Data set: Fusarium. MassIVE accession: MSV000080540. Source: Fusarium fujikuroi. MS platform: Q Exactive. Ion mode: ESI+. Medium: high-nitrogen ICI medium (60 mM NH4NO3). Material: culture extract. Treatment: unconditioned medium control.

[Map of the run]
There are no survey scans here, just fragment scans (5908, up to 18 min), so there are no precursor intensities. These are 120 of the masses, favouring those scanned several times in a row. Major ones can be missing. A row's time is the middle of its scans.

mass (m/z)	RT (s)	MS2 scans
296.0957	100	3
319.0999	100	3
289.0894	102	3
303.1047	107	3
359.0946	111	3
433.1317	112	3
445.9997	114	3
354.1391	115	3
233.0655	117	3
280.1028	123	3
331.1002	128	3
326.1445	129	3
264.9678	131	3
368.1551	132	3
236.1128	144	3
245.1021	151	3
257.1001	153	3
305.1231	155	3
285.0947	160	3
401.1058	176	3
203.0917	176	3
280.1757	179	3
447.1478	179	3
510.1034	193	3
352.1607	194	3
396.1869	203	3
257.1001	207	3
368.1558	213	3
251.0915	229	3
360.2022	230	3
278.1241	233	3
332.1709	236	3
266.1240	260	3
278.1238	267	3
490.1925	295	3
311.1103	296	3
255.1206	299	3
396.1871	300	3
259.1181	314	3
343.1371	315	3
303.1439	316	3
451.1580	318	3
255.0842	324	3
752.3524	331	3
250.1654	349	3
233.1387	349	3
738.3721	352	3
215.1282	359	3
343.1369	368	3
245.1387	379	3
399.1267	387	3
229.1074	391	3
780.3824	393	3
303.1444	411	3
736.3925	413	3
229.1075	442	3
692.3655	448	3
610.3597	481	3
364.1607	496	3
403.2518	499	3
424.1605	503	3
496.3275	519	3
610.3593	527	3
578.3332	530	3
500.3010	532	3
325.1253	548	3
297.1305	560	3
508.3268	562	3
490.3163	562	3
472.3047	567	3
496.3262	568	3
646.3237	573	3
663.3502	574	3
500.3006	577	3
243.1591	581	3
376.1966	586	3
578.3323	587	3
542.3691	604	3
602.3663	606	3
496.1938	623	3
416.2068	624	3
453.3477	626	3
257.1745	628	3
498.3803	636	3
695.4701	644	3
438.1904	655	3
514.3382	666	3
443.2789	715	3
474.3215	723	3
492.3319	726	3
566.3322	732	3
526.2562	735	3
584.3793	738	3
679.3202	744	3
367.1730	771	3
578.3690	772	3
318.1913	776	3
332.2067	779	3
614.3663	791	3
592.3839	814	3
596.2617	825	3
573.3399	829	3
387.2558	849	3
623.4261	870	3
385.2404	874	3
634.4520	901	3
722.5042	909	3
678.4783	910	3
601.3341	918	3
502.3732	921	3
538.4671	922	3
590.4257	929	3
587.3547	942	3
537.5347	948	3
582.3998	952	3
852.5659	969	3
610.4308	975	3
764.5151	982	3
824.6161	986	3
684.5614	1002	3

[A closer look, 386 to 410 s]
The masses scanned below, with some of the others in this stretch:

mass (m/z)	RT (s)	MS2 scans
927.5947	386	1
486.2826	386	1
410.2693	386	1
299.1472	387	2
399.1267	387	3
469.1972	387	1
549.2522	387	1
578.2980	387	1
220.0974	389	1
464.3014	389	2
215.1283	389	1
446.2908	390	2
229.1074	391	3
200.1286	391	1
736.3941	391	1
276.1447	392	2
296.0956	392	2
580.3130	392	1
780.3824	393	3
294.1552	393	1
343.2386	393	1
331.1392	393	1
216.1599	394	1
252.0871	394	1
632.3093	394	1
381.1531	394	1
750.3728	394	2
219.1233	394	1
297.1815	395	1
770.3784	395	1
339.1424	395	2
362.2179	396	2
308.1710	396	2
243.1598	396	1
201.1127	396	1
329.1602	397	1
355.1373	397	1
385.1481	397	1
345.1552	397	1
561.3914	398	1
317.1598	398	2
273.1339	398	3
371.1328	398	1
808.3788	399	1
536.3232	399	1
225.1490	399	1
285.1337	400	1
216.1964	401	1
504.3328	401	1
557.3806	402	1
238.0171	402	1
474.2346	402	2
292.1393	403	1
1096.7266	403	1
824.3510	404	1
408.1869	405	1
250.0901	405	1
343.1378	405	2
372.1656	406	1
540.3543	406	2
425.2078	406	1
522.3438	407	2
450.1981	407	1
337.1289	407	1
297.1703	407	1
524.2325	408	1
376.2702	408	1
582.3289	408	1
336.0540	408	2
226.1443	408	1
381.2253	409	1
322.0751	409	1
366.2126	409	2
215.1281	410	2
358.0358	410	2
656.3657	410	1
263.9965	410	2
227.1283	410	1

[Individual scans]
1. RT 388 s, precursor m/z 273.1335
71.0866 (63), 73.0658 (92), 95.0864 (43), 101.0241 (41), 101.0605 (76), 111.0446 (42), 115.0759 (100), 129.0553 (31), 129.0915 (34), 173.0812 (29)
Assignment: Composition C13H21O6+; not identified further. A better scan would help confirm this.
Fragment ions:
  71.0866 C5H11+
  73.0658 C4H9O+
  95.0864 C7H11+
  101.0241 C4H5O3+
  101.0605 C5H9O2+
  111.0446 C6H7O2+
  115.0759 C6H11O2+
  129.0553 C6H9O3+
  129.0915 C7H13O2+
  173.0812 C8H13O4+

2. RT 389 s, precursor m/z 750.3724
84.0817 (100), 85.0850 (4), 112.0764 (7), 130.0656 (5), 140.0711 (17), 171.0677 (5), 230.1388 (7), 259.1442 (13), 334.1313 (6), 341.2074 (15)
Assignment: By mass alone: 130.0656 C9H8N+, 112.0764 C6H10NO+, 84.0817 C5H10N+. Commonly read as 84.0817 (lysine or pipecolate immonium), though other structures fit. No formula scored well. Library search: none.

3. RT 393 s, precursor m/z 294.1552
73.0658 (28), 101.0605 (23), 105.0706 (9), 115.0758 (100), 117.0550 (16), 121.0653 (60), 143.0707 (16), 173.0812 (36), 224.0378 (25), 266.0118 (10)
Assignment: Tentative formulas, best first: C12H24NO7+ 0.59. Top candidate: [M+NH4]+ of C12H20O7. If C12H24NO7+: assigned product ions: 173.0812 C8H13O4+, 121.0653 C8H9O+, 117.0550 C5H9O3+, 115.0758 C6H11O2+, 105.0706 C8H9+, 101.0605 C5H9O2+, 73.0658 C4H9O+. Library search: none.

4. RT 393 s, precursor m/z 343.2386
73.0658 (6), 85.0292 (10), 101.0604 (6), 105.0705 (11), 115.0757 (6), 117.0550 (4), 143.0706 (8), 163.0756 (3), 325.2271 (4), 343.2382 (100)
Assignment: By mass alone: 117.0550 C5H9O3+, 105.0705 C8H9+, 101.0604 C5H9O2+, 85.0292 C4H5O2+, 73.0658 C4H9O+. No formula scored well. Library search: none.

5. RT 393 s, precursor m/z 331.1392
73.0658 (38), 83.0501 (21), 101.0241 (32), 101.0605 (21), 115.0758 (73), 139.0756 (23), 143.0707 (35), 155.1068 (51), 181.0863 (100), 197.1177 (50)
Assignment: Precursor loses C6H8O6 to 155.1068. Tentative formulas, best first: C15H23O8+ 0.87; C16H19N4O4+ 0.11. Top candidate: [M+H]+ of C15H22O8. If C15H23O8+: assigned product ions: 197.1177 C11H17O3+, 181.0863 C10H13O3+, 155.1068 C9H15O2+, 139.0756 C8H11O2+, 115.0758 C6H11O2+, 101.0605 C5H9O2+, 101.0241 C4H5O3+, 83.0501 C5H7O+, 73.0658 C4H9O+. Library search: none.

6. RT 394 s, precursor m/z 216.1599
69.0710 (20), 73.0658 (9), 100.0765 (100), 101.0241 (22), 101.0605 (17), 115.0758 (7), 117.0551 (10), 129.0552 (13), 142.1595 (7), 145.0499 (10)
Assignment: C11H22NO3+; most likely C11H21NO3 as [M+H]+. No structure assigned.
Fragment ions:
  69.0710 C5H9+
  73.0658 C4H9O+
  100.0765 C5H10NO+
  101.0241 C4H5O3+
  101.0605 C5H9O2+
  115.0758 C6H11O2+
  117.0551 C5H9O3+ (loss of C6H13N)
  129.0552 C6H9O3+ (loss of C5H13N)
  142.1595 C9H20N+ (loss of C2H2O3)

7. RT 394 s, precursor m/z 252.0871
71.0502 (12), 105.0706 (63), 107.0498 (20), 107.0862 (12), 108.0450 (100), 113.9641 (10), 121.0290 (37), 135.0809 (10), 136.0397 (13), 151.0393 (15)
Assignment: Tentative formulas, best first: C12H14NO5+ 0.75. Top candidate: [M+H]+ of C12H13NO5. If C12H14NO5+: fragment formulas: 151.0393 C8H7O3+, 136.0397 C7H6NO2+, 135.0809 C9H11O+, 121.0290 C7H5O2+, 108.0450 C6H6NO+, 107.0862 C8H11+, 107.0498 C7H7O+, 105.0706 C8H9+, 71.0502 C4H7O+. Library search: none.

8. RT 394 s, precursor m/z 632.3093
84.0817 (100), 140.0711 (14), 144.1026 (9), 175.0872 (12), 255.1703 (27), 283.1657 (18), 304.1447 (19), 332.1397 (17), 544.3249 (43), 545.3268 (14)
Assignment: By mass alone: 144.1026 C7H14NO2+, 84.0817 C5H10N+. Commonly read as 84.0817 (lysine or pipecolate immonium), though other structures fit. No formula scored well. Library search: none.

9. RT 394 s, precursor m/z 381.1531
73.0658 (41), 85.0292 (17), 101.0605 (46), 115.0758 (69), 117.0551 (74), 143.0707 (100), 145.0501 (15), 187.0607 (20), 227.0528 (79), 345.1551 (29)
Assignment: By mass alone: 117.0551 C5H9O3+, 101.0605 C5H9O2+, 85.0292 C4H5O2+, 73.0658 C4H9O+. No formula scored well. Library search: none.

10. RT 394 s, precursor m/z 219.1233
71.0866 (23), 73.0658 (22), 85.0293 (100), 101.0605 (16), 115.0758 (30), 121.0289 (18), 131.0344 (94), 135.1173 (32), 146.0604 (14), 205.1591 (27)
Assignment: Best ion formula, uncertain: C10H19O5+.
Fragment ions:
  71.0866 C5H11+
  73.0658 C4H9O+
  85.0293 C4H5O2+
  101.0605 C5H9O2+
  115.0758 C6H11O2+
  121.0289 C7H5O2+
  131.0344 C5H7O4+ (loss of C5H12O)

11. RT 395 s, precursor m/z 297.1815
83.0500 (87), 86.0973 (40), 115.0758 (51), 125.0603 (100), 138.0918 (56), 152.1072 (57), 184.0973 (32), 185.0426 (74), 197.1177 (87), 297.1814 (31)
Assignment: Best ion formula, uncertain: C15H25N2O4+.
Fragment ions:
  83.0500 C5H7O+
  86.0973 C5H12N+
  115.0758 C6H11O2+
  125.0603 C7H9O2+
  138.0918 C8H12NO+
  152.1072 C9H14NO+
  184.0973 C9H14NO3+
  197.1177 C11H17O3+
  297.1814 C15H25N2O4+ (precursor)

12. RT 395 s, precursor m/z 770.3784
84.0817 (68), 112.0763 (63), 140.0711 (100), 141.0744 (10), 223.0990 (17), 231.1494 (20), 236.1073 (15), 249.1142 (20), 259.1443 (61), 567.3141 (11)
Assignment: By mass alone: 112.0763 C6H10NO+, 84.0817 C5H10N+. Commonly read as 84.0817 (lysine or pipecolate immonium), though other structures fit. No formula scored well. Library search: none.

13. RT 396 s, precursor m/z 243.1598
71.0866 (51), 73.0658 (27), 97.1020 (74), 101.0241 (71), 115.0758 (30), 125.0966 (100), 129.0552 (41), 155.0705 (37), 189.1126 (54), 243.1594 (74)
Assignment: Precursor loses C6H10O4 to 97.1020. By mass alone: 129.0552 C6H9O3+, 125.0966 C8H13O+, 101.0241 C4H5O3+, 97.1020 C7H13+, 73.0658 C4H9O+, 71.0866 C5H11+. No formula scored well. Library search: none.

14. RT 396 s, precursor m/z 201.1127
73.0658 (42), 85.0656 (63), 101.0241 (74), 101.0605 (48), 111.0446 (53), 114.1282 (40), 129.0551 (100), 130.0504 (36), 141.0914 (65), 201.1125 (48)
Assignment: Composition C10H17O4+; not identified further.
Fragment ions:
  73.0658 C4H9O+
  85.0656 C5H9O+
  101.0241 C4H5O3+
  101.0605 C5H9O2+
  111.0446 C6H7O2+ (loss of C4H10O2)
  129.0551 C6H9O3+ (loss of C4H8O)
  141.0914 C8H13O2+ (loss of C2H4O2)
  201.1125 C10H17O4+ (precursor)
Chance of each structure for C10H16O4 [M+H]+:
  1,6-dioxacyclododecane-7,12-dione, O=C1CCCCC(=O)OCCCCO1: 0.10
  other: 0.90

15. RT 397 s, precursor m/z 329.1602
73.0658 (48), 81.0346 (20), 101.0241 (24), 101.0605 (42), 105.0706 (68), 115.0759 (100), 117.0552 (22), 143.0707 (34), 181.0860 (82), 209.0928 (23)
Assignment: By mass alone: 117.0552 C5H9O3+, 115.0759 C6H11O2+, 105.0706 C8H9+, 101.0605 C5H9O2+, 101.0241 C4H5O3+, 81.0346 C5H5O+, 73.0658 C4H9O+. Tentative formulas, best first: C17H21N4O3+ 0.43. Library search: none.

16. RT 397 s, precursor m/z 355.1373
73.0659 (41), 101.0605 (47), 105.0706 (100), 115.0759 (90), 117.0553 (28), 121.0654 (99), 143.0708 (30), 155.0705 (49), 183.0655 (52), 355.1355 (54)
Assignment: By mass alone: 121.0654 C8H9O+, 117.0553 C5H9O3+, 115.0759 C6H11O2+, 105.0706 C8H9+, 101.0605 C5H9O2+, 73.0659 C4H9O+. No formula scored well. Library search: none.

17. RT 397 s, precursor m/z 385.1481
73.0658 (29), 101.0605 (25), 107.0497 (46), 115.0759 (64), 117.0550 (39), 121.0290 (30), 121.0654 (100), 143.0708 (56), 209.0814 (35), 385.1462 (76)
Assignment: By mass alone: 121.0654 C8H9O+, 117.0550 C5H9O3+, 115.0759 C6H11O2+, 107.0497 C7H7O+, 101.0605 C5H9O2+, 73.0658 C4H9O+. No formula scored well. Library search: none.

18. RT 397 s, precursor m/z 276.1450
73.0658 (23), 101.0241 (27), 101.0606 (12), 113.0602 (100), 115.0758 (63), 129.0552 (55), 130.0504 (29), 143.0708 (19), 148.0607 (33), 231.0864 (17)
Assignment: Precursor loses C8H13NO5 to 73.0658. Tentative formulas, best first: C12H22NO6+ 0.67. If C12H22NO6+: fragment formulas: 231.0864 C10H15O6+, 129.0552 C6H9O3+, 115.0758 C6H11O2+, 113.0602 C6H9O2+, 101.0606 C5H9O2+, 101.0241 C4H5O3+, 73.0658 C4H9O+. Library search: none.

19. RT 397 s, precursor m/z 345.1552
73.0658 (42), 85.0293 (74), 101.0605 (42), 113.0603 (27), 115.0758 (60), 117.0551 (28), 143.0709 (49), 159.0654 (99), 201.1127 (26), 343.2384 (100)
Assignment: By mass alone: 117.0551 C5H9O3+, 113.0603 C6H9O2+, 101.0605 C5H9O2+, 85.0293 C4H5O2+, 73.0658 C4H9O+. No formula scored well. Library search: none.

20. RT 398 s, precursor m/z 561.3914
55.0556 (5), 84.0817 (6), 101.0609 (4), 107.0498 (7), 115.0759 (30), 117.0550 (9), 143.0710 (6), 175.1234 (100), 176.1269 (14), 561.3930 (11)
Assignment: By mass alone: 117.0550 C5H9O3+, 115.0759 C6H11O2+, 107.0498 C7H7O+, 84.0817 C5H10N+. Tentative formulas, best first: C32H53N2O6+ 0.08. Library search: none.

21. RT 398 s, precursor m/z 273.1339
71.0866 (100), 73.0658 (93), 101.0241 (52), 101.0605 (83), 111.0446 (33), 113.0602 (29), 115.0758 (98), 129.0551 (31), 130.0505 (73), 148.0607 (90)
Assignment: By mass alone: 115.0758 C6H11O2+, 111.0446 C6H7O2+, 101.0605 C5H9O2+, 101.0241 C4H5O3+, 73.0658 C4H9O+, 71.0866 C5H11+. No formula scored well. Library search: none.

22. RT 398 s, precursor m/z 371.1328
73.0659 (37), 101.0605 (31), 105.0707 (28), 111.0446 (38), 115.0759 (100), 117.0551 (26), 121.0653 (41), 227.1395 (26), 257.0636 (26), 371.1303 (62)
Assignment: By mass alone: 117.0551 C5H9O3+, 115.0759 C6H11O2+, 111.0446 C6H7O2+, 105.0707 C8H9+, 101.0605 C5H9O2+, 73.0659 C4H9O+. No formula scored well. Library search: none.

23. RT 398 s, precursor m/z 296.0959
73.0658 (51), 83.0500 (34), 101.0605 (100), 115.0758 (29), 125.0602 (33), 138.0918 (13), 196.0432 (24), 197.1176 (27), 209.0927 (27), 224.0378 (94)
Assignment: Likely metal adduct ion.

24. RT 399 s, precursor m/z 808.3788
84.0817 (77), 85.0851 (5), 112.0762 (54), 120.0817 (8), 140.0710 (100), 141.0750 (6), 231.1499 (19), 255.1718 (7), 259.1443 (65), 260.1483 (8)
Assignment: By mass alone: 120.0817 C8H10N+, 112.0762 C6H10NO+, 84.0817 C5H10N+. Commonly read as 84.0817 (lysine or pipecolate immonium), though other structures fit. No formula scored well. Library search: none.

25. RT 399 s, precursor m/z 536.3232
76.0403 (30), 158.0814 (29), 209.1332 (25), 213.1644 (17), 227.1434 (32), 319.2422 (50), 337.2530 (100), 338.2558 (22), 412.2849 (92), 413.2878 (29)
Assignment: By mass alone: 76.0403 C2H6NO2+. No formula scored well. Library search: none.

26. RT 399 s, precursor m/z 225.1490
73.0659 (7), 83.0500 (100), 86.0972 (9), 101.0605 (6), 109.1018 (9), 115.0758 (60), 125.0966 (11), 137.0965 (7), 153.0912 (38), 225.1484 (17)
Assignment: Best ion formula, uncertain: C13H21O3+.
Fragment ions:
  73.0659 C4H9O+
  83.0500 C5H7O+
  101.0605 C5H9O2+
  109.1018 C8H13+
  115.0758 C6H11O2+
  125.0966 C8H13O+
  137.0965 C9H13O+ (loss of C4H8O2)
  153.0912 C9H13O2+ (loss of C4H8O)
  225.1484 C13H21O3+ (precursor)

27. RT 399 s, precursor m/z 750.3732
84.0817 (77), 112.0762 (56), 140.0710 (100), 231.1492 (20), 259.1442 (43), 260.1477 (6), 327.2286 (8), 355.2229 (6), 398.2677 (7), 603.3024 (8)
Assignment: By mass alone: 112.0762 C6H10NO+, 84.0817 C5H10N+. Commonly read as 84.0817 (lysine or pipecolate immonium), though other structures fit. No formula scored well. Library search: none.

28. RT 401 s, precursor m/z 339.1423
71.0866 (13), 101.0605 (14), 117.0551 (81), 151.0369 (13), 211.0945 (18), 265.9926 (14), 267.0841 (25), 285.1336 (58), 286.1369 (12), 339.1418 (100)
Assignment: By mass alone: 117.0551 C5H9O3+, 101.0605 C5H9O2+, 71.0866 C5H11+. Tentative formulas, best first: C15H24NaO7+ 0.10. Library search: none.

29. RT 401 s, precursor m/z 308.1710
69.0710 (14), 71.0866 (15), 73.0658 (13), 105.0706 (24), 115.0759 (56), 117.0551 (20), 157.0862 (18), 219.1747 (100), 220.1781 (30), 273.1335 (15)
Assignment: By mass alone: 117.0551 C5H9O3+, 115.0759 C6H11O2+, 105.0706 C8H9+, 73.0658 C4H9O+, 71.0866 C5H11+, 69.0710 C5H9+. No formula scored well. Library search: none.

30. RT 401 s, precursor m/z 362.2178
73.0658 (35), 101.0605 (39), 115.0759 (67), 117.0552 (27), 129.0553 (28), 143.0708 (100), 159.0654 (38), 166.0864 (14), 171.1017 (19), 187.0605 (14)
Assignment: Tentative formulas, best first: C17H32NO7+ 0.80. If C17H32NO7+: fragments: 187.0605 C8H11O5+, 171.1017 C9H15O3+, 166.0864 C9H12NO2+, 159.0654 C7H11O4+, 129.0553 C6H9O3+, 117.0552 C5H9O3+, 115.0759 C6H11O2+, 101.0605 C5H9O2+, 73.0658 C4H9O+. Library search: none.

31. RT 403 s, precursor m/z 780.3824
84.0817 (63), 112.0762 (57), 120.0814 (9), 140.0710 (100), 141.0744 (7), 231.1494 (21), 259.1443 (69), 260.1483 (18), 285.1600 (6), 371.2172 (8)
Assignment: By mass alone: 120.0814 C8H10N+, 112.0762 C6H10NO+, 84.0817 C5H10N+. Commonly read as 84.0817 (lysine or pipecolate immonium), though other structures fit. No formula scored well. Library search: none.

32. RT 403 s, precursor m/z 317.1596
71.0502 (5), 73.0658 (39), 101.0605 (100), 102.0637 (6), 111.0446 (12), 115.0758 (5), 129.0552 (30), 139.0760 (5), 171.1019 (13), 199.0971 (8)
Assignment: Formula C15H24O7 ([M+H]+), rings plus double bonds: 4. No structure assigned.
Fragment ions:
  71.0502 C4H7O+
  73.0658 C4H9O+
  101.0605 C5H9O2+
  111.0446 C6H7O2+
  115.0758 C6H11O2+
  129.0552 C6H9O3+
  139.0760 C8H11O2+
  171.1019 C9H15O3+
  199.0971 C10H15O4+

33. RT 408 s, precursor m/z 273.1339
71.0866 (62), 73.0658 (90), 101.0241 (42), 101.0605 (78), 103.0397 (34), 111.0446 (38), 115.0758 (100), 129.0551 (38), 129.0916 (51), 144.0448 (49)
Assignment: By mass alone: 129.0916 C7H13O2+, 111.0446 C6H7O2+, 103.0397 C4H7O3+, 101.0605 C5H9O2+, 101.0241 C4H5O3+, 73.0658 C4H9O+, 71.0866 C5H11+. Tentative formulas, best first: C13H21O6+ 0.47; C14H17N4O2+ 0.16. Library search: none.

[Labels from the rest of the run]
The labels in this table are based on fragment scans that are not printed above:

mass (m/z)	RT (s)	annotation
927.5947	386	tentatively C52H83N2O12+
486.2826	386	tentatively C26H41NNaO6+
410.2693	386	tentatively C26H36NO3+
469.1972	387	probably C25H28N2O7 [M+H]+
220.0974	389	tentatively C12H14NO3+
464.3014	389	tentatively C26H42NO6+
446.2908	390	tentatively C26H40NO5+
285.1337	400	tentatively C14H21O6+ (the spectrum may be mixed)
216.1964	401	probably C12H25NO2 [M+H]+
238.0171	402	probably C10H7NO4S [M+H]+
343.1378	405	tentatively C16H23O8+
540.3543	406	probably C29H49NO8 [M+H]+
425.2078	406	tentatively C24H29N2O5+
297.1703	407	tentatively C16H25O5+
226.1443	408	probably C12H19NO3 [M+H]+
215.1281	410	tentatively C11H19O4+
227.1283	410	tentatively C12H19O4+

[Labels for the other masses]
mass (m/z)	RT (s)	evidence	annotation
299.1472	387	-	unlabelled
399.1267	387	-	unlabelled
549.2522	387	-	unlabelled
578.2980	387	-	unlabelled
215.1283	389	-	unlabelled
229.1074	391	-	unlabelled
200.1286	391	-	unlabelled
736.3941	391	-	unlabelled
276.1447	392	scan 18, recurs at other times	unlabelled (perhaps background, or a peak's tail)
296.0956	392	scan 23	probably a metal adduct ion
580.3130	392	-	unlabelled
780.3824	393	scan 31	unlabelled
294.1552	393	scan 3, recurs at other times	unlabelled (perhaps background, or a peak's tail)
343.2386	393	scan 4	unlabelled
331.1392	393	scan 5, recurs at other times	unlabelled (perhaps background, or a peak's tail)
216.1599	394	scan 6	probably C11H21NO3 [M+H]+
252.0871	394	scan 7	unlabelled
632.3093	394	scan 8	unlabelled
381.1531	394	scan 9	unlabelled
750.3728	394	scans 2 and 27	unlabelled
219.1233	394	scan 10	tentatively C10H19O5+
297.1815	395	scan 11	tentatively C15H25N2O4+
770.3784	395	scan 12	unlabelled
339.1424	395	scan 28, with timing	probably [M+Na]+ of the molecule that gives 317.1598 (C15H24O7)
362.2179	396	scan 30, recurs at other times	unlabelled (perhaps background, or a peak's tail)
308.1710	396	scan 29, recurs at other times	unlabelled (perhaps background, or a peak's tail)
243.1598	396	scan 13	unlabelled
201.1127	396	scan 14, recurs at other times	C10H17O4+ (perhaps background, or a peak's tail)
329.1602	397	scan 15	unlabelled
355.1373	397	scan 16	unlabelled
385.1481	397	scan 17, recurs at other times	unlabelled (perhaps background, or a peak's tail)
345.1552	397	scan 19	unlabelled
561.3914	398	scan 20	unlabelled
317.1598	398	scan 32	probably C15H24O7 [M+H]+
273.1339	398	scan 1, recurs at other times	probably C13H21O6+ (perhaps background, or a peak's tail)
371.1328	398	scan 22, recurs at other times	unlabelled (perhaps background, or a peak's tail)
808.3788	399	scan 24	unlabelled
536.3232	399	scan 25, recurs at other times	unlabelled (perhaps background, or a peak's tail)
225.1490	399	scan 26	tentatively C13H21O3+
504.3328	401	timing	probably [M+H-2H2O]+ of the molecule that gives 540.3543 (C29H49NO8)
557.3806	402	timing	probably [M+NH4]+ of the molecule that gives 540.3543 (C29H49NO8)
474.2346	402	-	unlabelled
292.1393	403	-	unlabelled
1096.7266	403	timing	probably [2M+NH4]+ of the molecule that gives 540.3543 (C29H49NO8)
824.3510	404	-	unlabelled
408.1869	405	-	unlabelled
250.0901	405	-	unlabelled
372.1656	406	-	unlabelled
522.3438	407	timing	probably [M+H-H2O]+ of the molecule that gives 540.3543 (C29H49NO8)
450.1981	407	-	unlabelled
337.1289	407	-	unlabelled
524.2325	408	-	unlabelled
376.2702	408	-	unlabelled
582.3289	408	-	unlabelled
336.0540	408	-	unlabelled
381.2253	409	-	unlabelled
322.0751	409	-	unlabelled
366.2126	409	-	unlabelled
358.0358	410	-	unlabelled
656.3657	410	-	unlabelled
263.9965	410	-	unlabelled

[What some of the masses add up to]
- At 398 s, 2 masses probably come from one molecule, C15H24O7: 317.1598 [M+H]+ and 339.1424 [M+Na]+.
- At 406 s, 5 masses probably come from one molecule, C29H49NO8: 540.3543 [M+H]+, 557.3806 [M+NH4]+, 522.3438 [M+H-H2O]+, 504.3328 [M+H-2H2O]+ and 1096.7266 [2M+NH4]+.